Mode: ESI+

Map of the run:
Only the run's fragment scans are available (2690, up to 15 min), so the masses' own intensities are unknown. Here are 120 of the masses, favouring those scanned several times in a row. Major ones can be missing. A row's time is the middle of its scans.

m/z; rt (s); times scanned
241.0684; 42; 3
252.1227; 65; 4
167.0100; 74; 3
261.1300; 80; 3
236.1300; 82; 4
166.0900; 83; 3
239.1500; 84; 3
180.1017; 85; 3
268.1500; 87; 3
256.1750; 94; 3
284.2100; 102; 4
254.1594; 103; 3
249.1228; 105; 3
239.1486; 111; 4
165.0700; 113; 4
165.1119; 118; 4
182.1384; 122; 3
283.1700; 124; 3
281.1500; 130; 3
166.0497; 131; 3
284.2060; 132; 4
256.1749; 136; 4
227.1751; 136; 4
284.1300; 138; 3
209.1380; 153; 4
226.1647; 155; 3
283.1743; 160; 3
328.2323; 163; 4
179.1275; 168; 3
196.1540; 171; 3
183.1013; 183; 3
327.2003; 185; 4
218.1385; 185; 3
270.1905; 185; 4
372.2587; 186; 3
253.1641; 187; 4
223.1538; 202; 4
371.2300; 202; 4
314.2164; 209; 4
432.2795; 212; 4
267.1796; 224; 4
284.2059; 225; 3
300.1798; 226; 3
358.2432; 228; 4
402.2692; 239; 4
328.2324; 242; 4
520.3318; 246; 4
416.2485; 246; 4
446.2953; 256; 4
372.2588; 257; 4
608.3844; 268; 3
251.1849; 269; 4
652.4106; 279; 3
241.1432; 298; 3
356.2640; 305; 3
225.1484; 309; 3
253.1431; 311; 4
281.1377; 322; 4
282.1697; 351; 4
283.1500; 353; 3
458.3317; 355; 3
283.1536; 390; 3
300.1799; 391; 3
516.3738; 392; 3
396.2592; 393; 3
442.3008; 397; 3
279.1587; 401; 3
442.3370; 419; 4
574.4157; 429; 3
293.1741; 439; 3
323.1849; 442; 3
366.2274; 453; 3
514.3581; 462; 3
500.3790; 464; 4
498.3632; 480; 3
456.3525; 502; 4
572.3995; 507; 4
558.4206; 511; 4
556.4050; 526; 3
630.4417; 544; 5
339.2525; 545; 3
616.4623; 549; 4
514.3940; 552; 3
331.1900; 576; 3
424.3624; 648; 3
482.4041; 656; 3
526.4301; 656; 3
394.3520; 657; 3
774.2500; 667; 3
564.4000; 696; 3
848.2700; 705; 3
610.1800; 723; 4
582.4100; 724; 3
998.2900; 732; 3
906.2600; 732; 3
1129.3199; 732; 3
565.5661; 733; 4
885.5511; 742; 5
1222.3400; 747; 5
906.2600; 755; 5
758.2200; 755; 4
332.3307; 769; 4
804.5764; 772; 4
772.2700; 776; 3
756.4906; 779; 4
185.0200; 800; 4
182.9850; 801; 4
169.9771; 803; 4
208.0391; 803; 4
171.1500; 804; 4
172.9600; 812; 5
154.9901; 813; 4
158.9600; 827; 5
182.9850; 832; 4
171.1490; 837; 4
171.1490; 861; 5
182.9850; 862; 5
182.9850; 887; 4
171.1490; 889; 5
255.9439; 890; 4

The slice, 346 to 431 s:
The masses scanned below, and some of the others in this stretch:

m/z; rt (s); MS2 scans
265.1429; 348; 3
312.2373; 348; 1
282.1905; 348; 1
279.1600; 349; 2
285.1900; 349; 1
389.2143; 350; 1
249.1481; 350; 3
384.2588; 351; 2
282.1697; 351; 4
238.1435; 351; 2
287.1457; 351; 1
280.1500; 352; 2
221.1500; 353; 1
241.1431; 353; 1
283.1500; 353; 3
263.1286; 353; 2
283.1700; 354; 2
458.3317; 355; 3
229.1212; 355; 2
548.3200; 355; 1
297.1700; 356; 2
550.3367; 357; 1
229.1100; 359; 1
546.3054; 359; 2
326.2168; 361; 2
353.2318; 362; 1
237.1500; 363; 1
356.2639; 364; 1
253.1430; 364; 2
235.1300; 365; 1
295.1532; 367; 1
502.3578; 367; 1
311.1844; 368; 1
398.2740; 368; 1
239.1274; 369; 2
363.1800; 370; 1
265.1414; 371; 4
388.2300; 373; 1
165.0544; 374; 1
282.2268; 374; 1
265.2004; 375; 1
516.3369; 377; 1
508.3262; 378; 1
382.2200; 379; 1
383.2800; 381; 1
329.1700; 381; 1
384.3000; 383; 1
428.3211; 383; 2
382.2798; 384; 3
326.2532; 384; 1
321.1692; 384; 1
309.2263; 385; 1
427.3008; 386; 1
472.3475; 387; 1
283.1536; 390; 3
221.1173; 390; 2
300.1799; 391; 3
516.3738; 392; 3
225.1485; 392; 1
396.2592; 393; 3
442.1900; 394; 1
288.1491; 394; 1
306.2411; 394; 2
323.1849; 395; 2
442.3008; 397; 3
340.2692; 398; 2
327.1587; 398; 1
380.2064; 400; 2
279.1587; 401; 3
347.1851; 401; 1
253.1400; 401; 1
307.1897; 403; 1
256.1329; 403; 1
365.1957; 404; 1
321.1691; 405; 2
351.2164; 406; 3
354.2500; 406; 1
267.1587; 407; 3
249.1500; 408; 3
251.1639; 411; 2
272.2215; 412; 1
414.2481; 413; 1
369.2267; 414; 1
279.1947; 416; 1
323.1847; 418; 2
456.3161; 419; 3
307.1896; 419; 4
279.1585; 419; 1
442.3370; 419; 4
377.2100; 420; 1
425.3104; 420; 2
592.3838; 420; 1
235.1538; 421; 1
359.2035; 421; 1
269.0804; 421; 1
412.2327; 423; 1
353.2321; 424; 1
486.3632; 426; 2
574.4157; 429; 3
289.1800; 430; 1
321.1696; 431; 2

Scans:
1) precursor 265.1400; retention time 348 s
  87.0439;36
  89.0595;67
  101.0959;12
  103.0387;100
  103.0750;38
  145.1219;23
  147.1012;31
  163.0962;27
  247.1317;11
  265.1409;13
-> Low-mass fragments fit 163.0962 C7H15O4+, 147.1012 C7H15O3+, 145.1219 C8H17O2+, 103.0750 C5H11O2+, 103.0387 C4H7O3+, 101.0959 C6H13O+, 89.0595 C4H9O2+, 87.0439 C4H7O2+. Commonly read as 89.0595 (polyethylene glycol unit), though other structures fit. Formula candidates: C10H21N2O6+, score 0.13.

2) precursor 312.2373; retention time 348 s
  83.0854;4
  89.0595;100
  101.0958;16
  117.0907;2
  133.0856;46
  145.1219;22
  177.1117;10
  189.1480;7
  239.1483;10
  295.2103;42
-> [M+NH4]+ of C14H30O6, probably 2-[2-[2-[2-(2-butoxyethoxy)ethoxy]ethoxy]ethoxy]ethanol, CCCCOCCOCCOCCOCCOCCO. Likely class: Organooxygen compounds.
Ranked candidates for C14H30O6 [M+NH4]+: 2-[2-[2-[2-(2-butoxyethoxy)ethoxy]ethoxy]ethoxy]ethanol, CCCCOCCOCCOCCOCCOCCO, p=0.73; other, p=0.27
Fragment ions: 295.2103 C14H31O6+ loss of NH3; 239.1483 C10H23O6+ loss of C4H11N; 145.1219 C8H17O2+; 101.0958 C6H13O+; 89.0595 C4H9O2+; 83.0854 C6H11+

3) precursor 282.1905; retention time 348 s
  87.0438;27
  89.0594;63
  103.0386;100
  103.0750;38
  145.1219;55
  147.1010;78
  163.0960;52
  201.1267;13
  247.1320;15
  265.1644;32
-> Tentatively 2-[2-[2-(2-butoxyethoxy)ethoxy]ethoxy]acetic acid, CCCCOCCOCCOCCOCC(=O)O (C12H24O6, [M+NH4]+).
Ranked candidates for C12H24O6 [M+NH4]+: 2-[2-[2-(2-butoxyethoxy)ethoxy]ethoxy]acetic acid, CCCCOCCOCCOCCOCC(=O)O, p=0.51; other, p=0.49
Fragment ions: 265.1644 C12H25O6+ loss of NH3; 163.0960 C7H15O4+ loss of C5H13NO2; 147.1010 C7H15O3+ loss of C5H13NO3; 145.1219 C8H17O2+ loss of C4H11NO4; 103.0750 C5H11O2+ loss of C7H17NO4; 103.0386 C4H7O3+; 89.0594 C4H9O2+ loss of C8H19NO4; 87.0438 C4H7O2+

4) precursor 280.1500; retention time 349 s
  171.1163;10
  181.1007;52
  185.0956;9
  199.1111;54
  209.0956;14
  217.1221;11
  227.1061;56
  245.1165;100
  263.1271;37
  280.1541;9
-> Not annotated.

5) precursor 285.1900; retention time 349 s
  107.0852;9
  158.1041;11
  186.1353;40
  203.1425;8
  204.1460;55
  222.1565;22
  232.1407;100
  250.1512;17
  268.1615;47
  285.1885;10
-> Unknown.

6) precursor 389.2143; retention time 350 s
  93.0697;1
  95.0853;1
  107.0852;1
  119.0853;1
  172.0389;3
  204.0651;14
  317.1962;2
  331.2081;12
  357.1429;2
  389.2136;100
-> Tentative composition C17H34NaO8+. This ion alone may not settle the call.

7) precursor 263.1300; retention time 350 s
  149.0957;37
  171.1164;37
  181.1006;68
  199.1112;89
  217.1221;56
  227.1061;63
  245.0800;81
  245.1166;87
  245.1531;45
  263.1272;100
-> Tentative composition C15H19O4+.
Fragment ions: 263.1272 precursor; 245.1166 C15H17O3+ loss of H2O; 227.1061 C15H15O2+ loss of 2 H2O; 217.1221 C14H17O2+ loss of CH2O2; 199.1112 C14H15O+ loss of CH2O2 + H2O; 181.1006 C14H13+; 171.1164 C13H15+ loss of C2H4O4; 149.0957 C10H13O+ loss of C5H6O3

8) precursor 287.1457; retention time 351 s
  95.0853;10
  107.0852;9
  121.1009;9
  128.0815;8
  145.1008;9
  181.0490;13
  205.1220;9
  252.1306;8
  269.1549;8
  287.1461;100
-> Appears at about the same time as scan 3, and the two masses fit one molecule, C12H24O6, as [M+NH4]+ there and [M+Na]+ here. So this ion is probably C12H24NaO6+.
Fragment ions: 287.1461 precursor; 107.0852 C8H11+; 95.0853 C7H11+

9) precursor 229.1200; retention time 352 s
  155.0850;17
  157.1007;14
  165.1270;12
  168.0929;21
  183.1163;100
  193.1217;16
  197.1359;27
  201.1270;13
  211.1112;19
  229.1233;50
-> Low-mass fragments fit 165.1270 C11H17O+, 157.1007 C12H13+, 155.0850 C12H11+.

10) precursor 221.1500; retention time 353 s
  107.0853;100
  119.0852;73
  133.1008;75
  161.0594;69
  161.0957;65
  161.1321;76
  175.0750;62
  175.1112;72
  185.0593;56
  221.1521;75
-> Unknown.

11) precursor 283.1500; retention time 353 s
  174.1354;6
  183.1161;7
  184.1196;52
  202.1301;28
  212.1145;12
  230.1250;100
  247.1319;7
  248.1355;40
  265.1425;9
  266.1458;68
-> Formula candidates: C10H23N2O7+, score 0.65. If right, neutral C10H22N2O7, [M+H]+.

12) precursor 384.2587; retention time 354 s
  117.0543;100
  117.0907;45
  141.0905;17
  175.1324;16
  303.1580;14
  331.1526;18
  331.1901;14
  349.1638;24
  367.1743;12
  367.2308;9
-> C17H38NO8+; most likely C17H34O8 as [M+NH4]+. No structure assigned.
Fragment ions: 367.2308 C17H35O8+ loss of NH3; 175.1324 C9H19O3+; 141.0905 C8H13O2+; 117.0907 C6H13O2+; 117.0543 C5H9O3+

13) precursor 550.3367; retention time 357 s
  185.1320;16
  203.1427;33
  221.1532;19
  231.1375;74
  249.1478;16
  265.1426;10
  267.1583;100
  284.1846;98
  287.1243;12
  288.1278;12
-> No annotation.

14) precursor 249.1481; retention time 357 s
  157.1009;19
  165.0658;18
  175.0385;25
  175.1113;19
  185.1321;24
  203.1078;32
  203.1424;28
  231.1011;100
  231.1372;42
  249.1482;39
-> The ion is C15H21O3+.
Fragment ions: 249.1482 precursor; 231.1372 C15H19O2+ loss of H2O; 203.1424 C14H19O+ loss of CH2O2; 185.1321 C14H17+ loss of CH2O2 + H2O; 175.1113 C12H15O+ loss of C3H6O2; 157.1009 C12H13+ loss of C3H8O3

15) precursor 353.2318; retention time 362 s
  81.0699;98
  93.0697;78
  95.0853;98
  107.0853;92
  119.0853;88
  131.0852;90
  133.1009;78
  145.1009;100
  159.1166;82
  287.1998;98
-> C20H33O5+; most likely C20H32O5 as [M+H]+. No structure assigned.
Fragment ions: 287.1998 C19H27O2+; 131.0852 C10H11+; 119.0853 C9H11+; 107.0853 C8H11+; 95.0853 C7H11+; 93.0697 C7H9+; 81.0699 C6H9+

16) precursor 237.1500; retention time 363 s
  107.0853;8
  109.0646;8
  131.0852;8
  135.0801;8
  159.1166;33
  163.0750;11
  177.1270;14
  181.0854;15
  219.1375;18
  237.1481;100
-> Low-mass fragments fit 135.0801 C9H11O+, 131.0852 C10H11+, 109.0646 C7H9O+, 107.0853 C8H11+.

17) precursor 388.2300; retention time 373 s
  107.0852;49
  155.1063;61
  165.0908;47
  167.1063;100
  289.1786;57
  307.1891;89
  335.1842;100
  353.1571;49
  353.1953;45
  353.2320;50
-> Low-mass fragments fit 165.0908 C10H13O2+, 155.1063 C9H15O2+, 107.0852 C8H11+.

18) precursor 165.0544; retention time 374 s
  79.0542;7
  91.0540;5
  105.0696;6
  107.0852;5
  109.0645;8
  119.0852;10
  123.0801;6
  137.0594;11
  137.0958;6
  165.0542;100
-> Tentative composition C9H9O3+.
Fragment ions: 165.0542 precursor; 137.0594 C8H9O2+ loss of CO; 109.0645 C7H9O+ loss of C2O2; 91.0540 C7H7+ loss of C2H2O3; 79.0542 C6H7+ loss of C3H2O3

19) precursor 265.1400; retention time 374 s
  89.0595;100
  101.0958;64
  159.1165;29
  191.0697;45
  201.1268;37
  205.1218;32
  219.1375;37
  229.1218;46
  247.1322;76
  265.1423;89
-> Low-mass fragments fit 101.0958 C6H13O+, 89.0595 C4H9O2+. Commonly read as 89.0595 (polyethylene glycol unit), though other structures fit.

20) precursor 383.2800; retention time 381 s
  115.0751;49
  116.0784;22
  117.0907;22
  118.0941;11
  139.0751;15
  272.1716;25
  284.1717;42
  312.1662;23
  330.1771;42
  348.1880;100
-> Tentative composition C22H39O5+. Much of the strong signal is not assigned to this ion.

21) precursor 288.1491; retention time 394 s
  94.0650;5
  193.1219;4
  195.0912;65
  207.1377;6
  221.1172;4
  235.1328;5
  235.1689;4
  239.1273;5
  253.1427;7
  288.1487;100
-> [M+H]+ of C19H17N3; a weak lead is C.I. Basic Red 9, N=C1C=CC(=C(c2ccc(N)cc2)c2ccc(N)cc2)C=C1 or something close to it.
Ranked candidates for C19H17N3 [M+H]+: C.I. Basic Red 9, N=C1C=CC(=C(c2ccc(N)cc2)c2ccc(N)cc2)C=C1, p=0.24; Triphenylguanidine, c1ccc(N=C(Nc2ccccc2)Nc2ccccc2)cc1, p=0.06; N=C1C=CC(=C(c2cccc(N)c2)c2cccc(N)c2)C=C1, p=0.04; other, p=0.66
Fragment ions: 288.1487 precursor; 195.0912 C13H11N2+ loss of C6H7N; 94.0650 C6H8N+ loss of C13H10N2

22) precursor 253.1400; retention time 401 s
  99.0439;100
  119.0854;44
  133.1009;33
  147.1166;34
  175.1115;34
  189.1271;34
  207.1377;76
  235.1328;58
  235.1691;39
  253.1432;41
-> Tentative composition C12H22NaO4+. This spectrum alone may not be enough to confirm it.
Fragment ions: 253.1432 precursor; 175.1115 C12H15O+; 147.1166 C11H15+; 119.0854 C9H11+; 99.0439 C5H7O2+ loss of C7H15NaO2

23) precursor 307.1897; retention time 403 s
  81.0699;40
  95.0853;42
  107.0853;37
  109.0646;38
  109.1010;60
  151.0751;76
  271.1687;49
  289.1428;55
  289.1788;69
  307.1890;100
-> The ion is C18H27O4+.
Fragment ions: 307.1890 precursor; 289.1788 C18H25O3+ loss of H2O; 271.1687 C18H23O2+ loss of 2 H2O; 151.0751 C9H11O2+ loss of C9H16O2; 109.1010 C8H13+ loss of C10H14O4; 109.0646 C7H9O+ loss of C11H18O3; 107.0853 C8H11+; 95.0853 C7H11+; 81.0699 C6H9+

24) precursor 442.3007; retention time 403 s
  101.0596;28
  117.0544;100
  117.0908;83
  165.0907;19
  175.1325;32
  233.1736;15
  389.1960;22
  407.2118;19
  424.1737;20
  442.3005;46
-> Formula candidates: C20H44NO9+, score 0.55. Under C20H44NO9+: assigned ions: 233.1736 C12H25O4+, 175.1325 C9H19O3+, 165.0907 C10H13O2+, 117.0908 C6H13O2+, 117.0544 C5H9O3+, 101.0596 C5H9O2+.

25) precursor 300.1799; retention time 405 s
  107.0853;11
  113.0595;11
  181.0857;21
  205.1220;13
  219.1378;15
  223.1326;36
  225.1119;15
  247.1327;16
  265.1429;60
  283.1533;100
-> C15H26NO5+; most likely C15H22O5 as [M+NH4]+. No structure assigned.
Fragment ions: 283.1533 C15H23O5+ loss of NH3; 265.1429 C15H21O4+ loss of H2O + NH3; 247.1327 C15H19O3+ loss of 2 H2O + NH3; 225.1119 C12H17O4+ loss of C3H9NO; 223.1326 C13H19O3+ loss of C2H7NO2; 219.1378 C14H19O2+; 205.1220 C13H17O2+; 181.0857 C10H13O3+ loss of C5H13NO2; 113.0595 C6H9O2+ loss of C9H17NO3; 107.0853 C8H11+ loss of C7H15NO5

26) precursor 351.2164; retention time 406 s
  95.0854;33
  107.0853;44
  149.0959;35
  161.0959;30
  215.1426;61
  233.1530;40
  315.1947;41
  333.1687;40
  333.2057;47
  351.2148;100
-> The ion is C20H31O5+.
Fragment ions: 351.2148 precursor; 333.2057 C20H29O4+ loss of H2O; 315.1947 C20H27O3+ loss of 2 H2O; 233.1530 C15H21O2+ loss of C5H10O3; 215.1426 C15H19O+ loss of C5H12O4; 161.0959 C11H13O+ loss of C9H18O4; 149.0959 C10H13O+; 107.0853 C8H11+; 95.0854 C7H11+

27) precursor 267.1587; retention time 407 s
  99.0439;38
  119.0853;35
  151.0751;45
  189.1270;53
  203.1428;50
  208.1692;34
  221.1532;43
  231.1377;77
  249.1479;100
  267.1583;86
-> The ion is C15H23O4+. Likely class: Prenol lipids.
Fragment ions: 267.1583 precursor; 249.1479 C15H21O3+ loss of H2O; 231.1377 C15H19O2+ loss of 2 H2O; 221.1532 C14H21O2+ loss of CH2O2; 203.1428 C14H19O+ loss of CH2O2 + H2O; 189.1270 C13H17O+ loss of C2H6O3; 151.0751 C9H11O2+ loss of C6H12O2; 119.0853 C9H11+ loss of C6H12O4; 99.0439 C5H7O2+ loss of C10H16O2

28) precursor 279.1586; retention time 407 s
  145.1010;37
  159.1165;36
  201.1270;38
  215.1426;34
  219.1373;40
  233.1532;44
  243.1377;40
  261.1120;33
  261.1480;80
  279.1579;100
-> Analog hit: parthenolide | C=C1C(=O)OC2C1CCC(C)=CCCC1(C)OC21 | [M+H]+ | delta +30.0106 | +CH2O. That gives C16H22O4 ([M+H]+). The link is tentative.
Fragment ions: 279.1579 precursor; 261.1480 C16H21O3+ loss of H2O; 243.1377 C16H19O2+ loss of 2 H2O; 233.1532 C15H21O2+ loss of CH2O2; 219.1373 C14H19O2+ loss of C2H4O2; 215.1426 C15H19O+ loss of CH2O2 + H2O; 201.1270 C14H17O+ loss of C2H6O3

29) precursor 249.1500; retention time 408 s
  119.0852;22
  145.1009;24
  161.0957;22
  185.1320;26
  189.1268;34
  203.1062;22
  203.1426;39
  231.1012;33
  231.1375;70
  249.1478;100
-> The ion is C15H21O3+.
Ranked candidates for C15H20O3 [M+H]+: Damsin, C=C1C(=O)OC2C1CCC(C)C1CCC(=O)C12C, p=0.09; parthenolide, C=C1C(=O)OC2C1CCC(C)=CCCC1(C)OC21, p=0.08; other, p=0.83
Fragment ions: 249.1478 precursor; 231.1375 C15H19O2+ loss of H2O; 203.1426 C14H19O+ loss of CH2O2; 203.1062 C13H15O2+ loss of C2H6O; 189.1268 C13H17O+ loss of C2H4O2; 185.1320 C14H17+ loss of CH2O2 + H2O; 161.0957 C11H13O+ loss of C4H8O2; 119.0852 C9H11+ loss of C6H10O3

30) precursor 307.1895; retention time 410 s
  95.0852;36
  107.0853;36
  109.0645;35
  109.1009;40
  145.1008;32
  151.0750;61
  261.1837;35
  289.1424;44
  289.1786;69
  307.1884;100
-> The ion is C18H27O4+.
Fragment ions: 307.1884 precursor; 289.1786 C18H25O3+ loss of H2O; 261.1837 C17H25O2+ loss of CH2O2; 151.0750 C9H11O2+ loss of C9H16O2; 109.1009 C8H13+ loss of C10H14O4; 109.0645 C7H9O+ loss of C11H18O3; 107.0853 C8H11+; 95.0852 C7H11+

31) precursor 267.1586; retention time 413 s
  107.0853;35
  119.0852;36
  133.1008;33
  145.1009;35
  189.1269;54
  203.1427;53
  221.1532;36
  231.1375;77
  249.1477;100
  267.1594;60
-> The ion is C15H23O4+. Likely class: Prenol lipids.
Fragment ions: 267.1594 precursor; 249.1477 C15H21O3+ loss of H2O; 231.1375 C15H19O2+ loss of 2 H2O; 221.1532 C14H21O2+ loss of CH2O2; 203.1427 C14H19O+ loss of CH2O2 + H2O; 189.1269 C13H17O+ loss of C2H6O3; 119.0852 C9H11+ loss of C6H12O4; 107.0853 C8H11+ loss of C7H12O4

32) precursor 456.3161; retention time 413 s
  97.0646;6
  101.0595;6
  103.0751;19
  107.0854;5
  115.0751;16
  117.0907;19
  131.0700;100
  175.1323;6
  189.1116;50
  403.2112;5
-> C21H46NO9+; most likely C21H42O9 as [M+NH4]+. No structure assigned. Likely class: Organooxygen compounds.
Ranked candidates for C21H42O9 [M+NH4]+: CC(O)COC(C)COC(C)COC(C)COC(C)COC(C)COC(C)C(=O)O (in silico), p=0.19; CC(O)COC(C)COC(C)COC(C)COC(C)COC(C)COCCC(=O)O, p=0.08; other, p=0.73
Fragment ions: 189.1116 C9H17O4+; 175.1323 C9H19O3+; 131.0700 C6H11O3+; 117.0907 C6H13O2+; 115.0751 C6H11O2+; 107.0854 C8H11+; 103.0751 C5H11O2+; 101.0595 C5H9O2+; 97.0646 C6H9O+

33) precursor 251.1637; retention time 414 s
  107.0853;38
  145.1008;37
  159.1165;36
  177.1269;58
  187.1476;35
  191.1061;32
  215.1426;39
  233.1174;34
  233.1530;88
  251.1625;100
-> The ion is C15H23O3+.
Fragment ions: 251.1625 precursor; 233.1530 C15H21O2+ loss of H2O; 215.1426 C15H19O+ loss of 2 H2O; 191.1061 C12H15O2+ loss of C3H8O; 187.1476 C14H19+ loss of CH2O2 + H2O; 177.1269 C12H17O+ loss of C3H6O2; 107.0853 C8H11+ loss of C7H12O3

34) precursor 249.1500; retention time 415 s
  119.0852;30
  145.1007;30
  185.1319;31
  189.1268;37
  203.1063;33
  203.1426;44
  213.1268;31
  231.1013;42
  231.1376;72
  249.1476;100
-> The ion is C15H21O3+. Likely class: Prenol lipids.
Ranked candidates for C15H20O3 [M+H]+: Damsin, C=C1C(=O)OC2C1CCC(C)C1CCC(=O)C12C, p=0.09; parthenolide, C=C1C(=O)OC2C1CCC(C)=CCCC1(C)OC21, p=0.08; other, p=0.83
Fragment ions: 249.1476 precursor; 231.1376 C15H19O2+ loss of H2O; 213.1268 C15H17O+ loss of 2 H2O; 203.1426 C14H19O+ loss of CH2O2; 203.1063 C13H15O2+ loss of C2H6O; 189.1268 C13H17O+ loss of C2H4O2; 185.1319 C14H17+ loss of CH2O2 + H2O; 119.0852 C9H11+ loss of C6H10O3

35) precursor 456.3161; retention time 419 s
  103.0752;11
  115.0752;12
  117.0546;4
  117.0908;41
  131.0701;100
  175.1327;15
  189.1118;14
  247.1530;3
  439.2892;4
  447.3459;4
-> C21H46NO9+; most likely C21H42O9 as [M+NH4]+. No structure assigned. Likely class: Organooxygen compounds.
Ranked candidates for C21H42O9 [M+NH4]+: CC(O)COC(C)COC(C)COC(C)COC(C)COC(C)COC(C)C(=O)O (in silico), p=0.19; CC(O)COC(C)COC(C)COC(C)COC(C)COC(C)COCCC(=O)O, p=0.08; other, p=0.73
Fragment ions: 189.1118 C9H17O4+; 175.1327 C9H19O3+; 131.0701 C6H11O3+; 117.0908 C6H13O2+; 117.0546 C5H9O3+; 115.0752 C6H11O2+; 103.0752 C5H11O2+

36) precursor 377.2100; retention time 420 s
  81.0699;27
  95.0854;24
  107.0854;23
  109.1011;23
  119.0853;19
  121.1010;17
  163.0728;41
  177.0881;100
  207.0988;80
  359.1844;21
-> Low-mass fragments fit 119.0853 C9H11+, 109.1011 C8H13+, 107.0854 C8H11+, 95.0854 C7H11+, 81.0699 C6H9+.

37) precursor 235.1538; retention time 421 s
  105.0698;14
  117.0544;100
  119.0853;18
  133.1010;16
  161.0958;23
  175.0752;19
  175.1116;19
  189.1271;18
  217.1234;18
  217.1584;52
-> C11H23O5+; most likely C11H22O5 as [M+H]+. No structure assigned.

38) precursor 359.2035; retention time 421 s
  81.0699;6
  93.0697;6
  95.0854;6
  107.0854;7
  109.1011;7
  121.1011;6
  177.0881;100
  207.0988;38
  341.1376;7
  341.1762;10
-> The ion is C14H27N6O5+. Likely class: Organonitrogen compounds. A better scan would help confirm this.
Fragment ions: 207.0988 C10H13N3O2+•; 177.0881 C7H9N6+; 109.1011 C8H13+; 107.0854 C8H11+; 95.0854 C7H11+; 93.0697 C7H9+; 81.0699 C6H9+

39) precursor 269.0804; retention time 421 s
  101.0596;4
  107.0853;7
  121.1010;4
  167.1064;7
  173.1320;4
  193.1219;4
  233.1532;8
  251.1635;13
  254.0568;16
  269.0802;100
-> Low-mass fragments fit 101.0596 C5H9O2+.

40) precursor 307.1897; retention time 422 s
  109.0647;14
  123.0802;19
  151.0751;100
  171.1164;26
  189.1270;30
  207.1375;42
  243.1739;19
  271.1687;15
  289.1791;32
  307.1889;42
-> The ion is C18H27O4+.
Fragment ions: 307.1889 precursor; 289.1791 C18H25O3+ loss of H2O; 271.1687 C18H23O2+ loss of 2 H2O; 243.1739 C17H23O+ loss of CH2O2 + H2O; 207.1375 C13H19O2+ loss of C5H8O2; 189.1270 C13H17O+ loss of C5H10O3; 171.1164 C13H15+ loss of C5H12O4; 151.0751 C9H11O2+ loss of C9H16O2; 123.0802 C8H11O+ loss of C10H16O3; 109.0647 C7H9O+ loss of C11H18O3

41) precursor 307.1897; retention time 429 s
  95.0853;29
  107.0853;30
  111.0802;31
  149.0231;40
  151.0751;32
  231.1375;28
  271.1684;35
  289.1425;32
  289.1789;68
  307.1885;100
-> The ion is C18H27O4+.
Fragment ions: 307.1885 precursor; 289.1789 C18H25O3+ loss of H2O; 271.1684 C18H23O2+ loss of 2 H2O; 231.1375 C15H19O2+ loss of C3H8O2; 151.0751 C9H11O2+ loss of C9H16O2; 149.0231 C8H5O3+ loss of C10H22O; 111.0802 C7H11O+ loss of C11H16O3; 107.0853 C8H11+; 95.0853 C7H11+

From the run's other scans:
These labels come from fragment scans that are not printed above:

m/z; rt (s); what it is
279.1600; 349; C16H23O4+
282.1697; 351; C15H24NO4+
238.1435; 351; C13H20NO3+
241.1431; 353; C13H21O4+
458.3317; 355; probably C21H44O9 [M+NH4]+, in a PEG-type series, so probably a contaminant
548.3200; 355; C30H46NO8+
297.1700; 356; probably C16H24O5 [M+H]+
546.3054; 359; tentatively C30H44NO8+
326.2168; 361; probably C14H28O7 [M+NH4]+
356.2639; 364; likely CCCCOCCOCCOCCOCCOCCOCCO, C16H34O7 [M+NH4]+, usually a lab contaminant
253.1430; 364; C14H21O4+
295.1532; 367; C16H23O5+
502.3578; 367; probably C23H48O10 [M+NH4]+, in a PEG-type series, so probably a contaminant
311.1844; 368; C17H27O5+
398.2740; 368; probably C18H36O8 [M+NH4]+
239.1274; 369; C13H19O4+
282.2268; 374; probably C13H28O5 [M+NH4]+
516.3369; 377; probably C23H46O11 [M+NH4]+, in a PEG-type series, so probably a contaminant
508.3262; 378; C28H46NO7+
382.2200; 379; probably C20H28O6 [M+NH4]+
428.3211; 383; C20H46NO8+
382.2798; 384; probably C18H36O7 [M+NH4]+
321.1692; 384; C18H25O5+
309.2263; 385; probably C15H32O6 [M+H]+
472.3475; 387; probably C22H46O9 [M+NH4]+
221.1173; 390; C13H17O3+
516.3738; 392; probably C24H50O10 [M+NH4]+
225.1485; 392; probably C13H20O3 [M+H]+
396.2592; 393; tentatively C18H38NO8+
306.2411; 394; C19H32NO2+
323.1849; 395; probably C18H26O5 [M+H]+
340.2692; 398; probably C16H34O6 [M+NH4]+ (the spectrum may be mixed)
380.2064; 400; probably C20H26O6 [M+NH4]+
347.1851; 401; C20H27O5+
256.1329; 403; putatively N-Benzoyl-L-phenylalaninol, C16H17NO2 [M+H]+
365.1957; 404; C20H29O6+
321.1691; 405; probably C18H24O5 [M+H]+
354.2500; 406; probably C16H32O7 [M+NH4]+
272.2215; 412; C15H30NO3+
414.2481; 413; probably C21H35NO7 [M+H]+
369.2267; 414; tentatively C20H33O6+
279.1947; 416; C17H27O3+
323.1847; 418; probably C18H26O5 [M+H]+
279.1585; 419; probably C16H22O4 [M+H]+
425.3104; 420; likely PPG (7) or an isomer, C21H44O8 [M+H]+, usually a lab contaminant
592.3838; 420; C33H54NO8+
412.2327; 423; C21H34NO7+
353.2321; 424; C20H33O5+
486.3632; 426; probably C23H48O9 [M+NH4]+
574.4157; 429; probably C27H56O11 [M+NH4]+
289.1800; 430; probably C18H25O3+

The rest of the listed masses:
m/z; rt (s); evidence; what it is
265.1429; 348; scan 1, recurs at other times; no label (perhaps background, or a peak's tail)
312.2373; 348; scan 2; likely 2-[2-[2-[2-(2-butoxyethoxy)ethoxy]ethoxy]ethoxy]ethanol, C14H30O6 [M+NH4]+, usually a lab contaminant
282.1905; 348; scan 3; tentatively 2-[2-[2-(2-butoxyethoxy)ethoxy]ethoxy]acetic acid, C12H24O6 [M+NH4]+, usually a lab contaminant
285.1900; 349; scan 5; no label
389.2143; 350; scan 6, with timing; probably [M+Na]+ of the molecule that gives 384.2588 (C17H34O8), in a PEG-type series, so probably a contaminant
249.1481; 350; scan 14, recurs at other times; C15H21O3+ (perhaps background, or a peak's tail)
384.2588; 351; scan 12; probably C17H34O8 [M+NH4]+, in a PEG-type series, so probably a contaminant
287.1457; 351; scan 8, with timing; probably [M+Na]+ of the molecule that gives 282.1905 (C12H24O6), usually a lab contaminant
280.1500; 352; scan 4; no label
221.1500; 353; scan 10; no label
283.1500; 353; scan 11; no label
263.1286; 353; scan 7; tentatively C15H19O4+
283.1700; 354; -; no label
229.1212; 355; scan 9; no label
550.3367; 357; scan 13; no label
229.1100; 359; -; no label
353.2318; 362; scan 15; probably C20H32O5 [M+H]+
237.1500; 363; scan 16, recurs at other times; no label (perhaps background, or a peak's tail)
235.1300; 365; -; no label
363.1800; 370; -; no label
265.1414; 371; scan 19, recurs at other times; no label (perhaps background, or a peak's tail)
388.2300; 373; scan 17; no label
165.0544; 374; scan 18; tentatively C9H9O3+
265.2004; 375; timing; probably [M+H]+ of the molecule that gives 282.2268 (C13H28O5)
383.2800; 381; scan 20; tentatively C22H39O5+ (the spectrum may be mixed)
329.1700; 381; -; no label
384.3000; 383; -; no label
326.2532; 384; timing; probably [M+NH4]+ of the molecule that gives 309.2263 (C15H32O6)
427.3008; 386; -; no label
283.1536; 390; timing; probably [M+H]+ of the molecule that gives 300.1799 (C15H22O5)
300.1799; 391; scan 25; probably C15H22O5 [M+NH4]+
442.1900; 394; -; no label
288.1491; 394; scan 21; tentatively C.I. Basic Red 9 or an isomer, C19H17N3 [M+H]+, usually a lab contaminant
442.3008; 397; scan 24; no label
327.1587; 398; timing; probably [M+H-2H2O]+ of the molecule that gives 380.2064 (C20H26O6)
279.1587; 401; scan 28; probably C16H22O4 [M+H]+
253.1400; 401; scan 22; tentatively C12H22NaO4+
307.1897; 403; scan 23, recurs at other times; C18H27O4+ (perhaps background, or a peak's tail)
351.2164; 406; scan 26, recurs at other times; C20H31O5+ (perhaps background, or a peak's tail)
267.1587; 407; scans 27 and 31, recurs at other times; C15H23O4+ (perhaps background, or a peak's tail)
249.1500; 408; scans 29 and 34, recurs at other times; C15H21O3+ (perhaps background, or a peak's tail)
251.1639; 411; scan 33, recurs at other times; C15H23O3+ (perhaps background, or a peak's tail)
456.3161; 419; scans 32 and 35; probably C21H42O9 [M+NH4]+
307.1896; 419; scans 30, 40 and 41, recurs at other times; C18H27O4+ (perhaps background, or a peak's tail)
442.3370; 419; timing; probably [M+NH4]+ of the molecule that gives 425.3104 (likely PPG (7) or an isomer), usually a lab contaminant
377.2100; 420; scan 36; no label
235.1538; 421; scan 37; probably C11H22O5 [M+H]+
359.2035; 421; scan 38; probably C14H27N6O5+
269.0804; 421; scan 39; no label
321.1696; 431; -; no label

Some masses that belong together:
- At 348 s, 2 masses probably come from one molecule, tentatively 2-[2-[2-(2-butoxyethoxy)ethoxy]ethoxy]acetic acid (C12H24O6), usually a lab contaminant: 282.1905 [M+NH4]+ and 287.1457 [M+Na]+.
- At 351 s, 2 masses probably come from one molecule, C17H34O8, in a PEG-type series, so probably a contaminant: 384.2588 [M+NH4]+ and 389.2143 [M+Na]+.
- At 374 s, 2 masses probably come from one molecule, C13H28O5: 282.2268 [M+NH4]+ and 265.2004 [M+H]+.
- At 385 s, 2 masses probably come from one molecule, C15H32O6: 309.2263 [M+H]+ and 326.2532 [M+NH4]+.
- At 391 s, 2 masses probably come from one molecule, C15H22O5: 300.1799 [M+NH4]+ and 283.1536 [M+H]+.
- At 400 s, 2 masses probably come from one molecule, C20H26O6: 380.2064 [M+NH4]+ and 327.1587 [M+H-2H2O]+.
- At 420 s, 2 masses probably come from one molecule, likely PPG (7) or an isomer (C21H44O8), usually a lab contaminant: 425.3104 [M+H]+ and 442.3370 [M+NH4]+.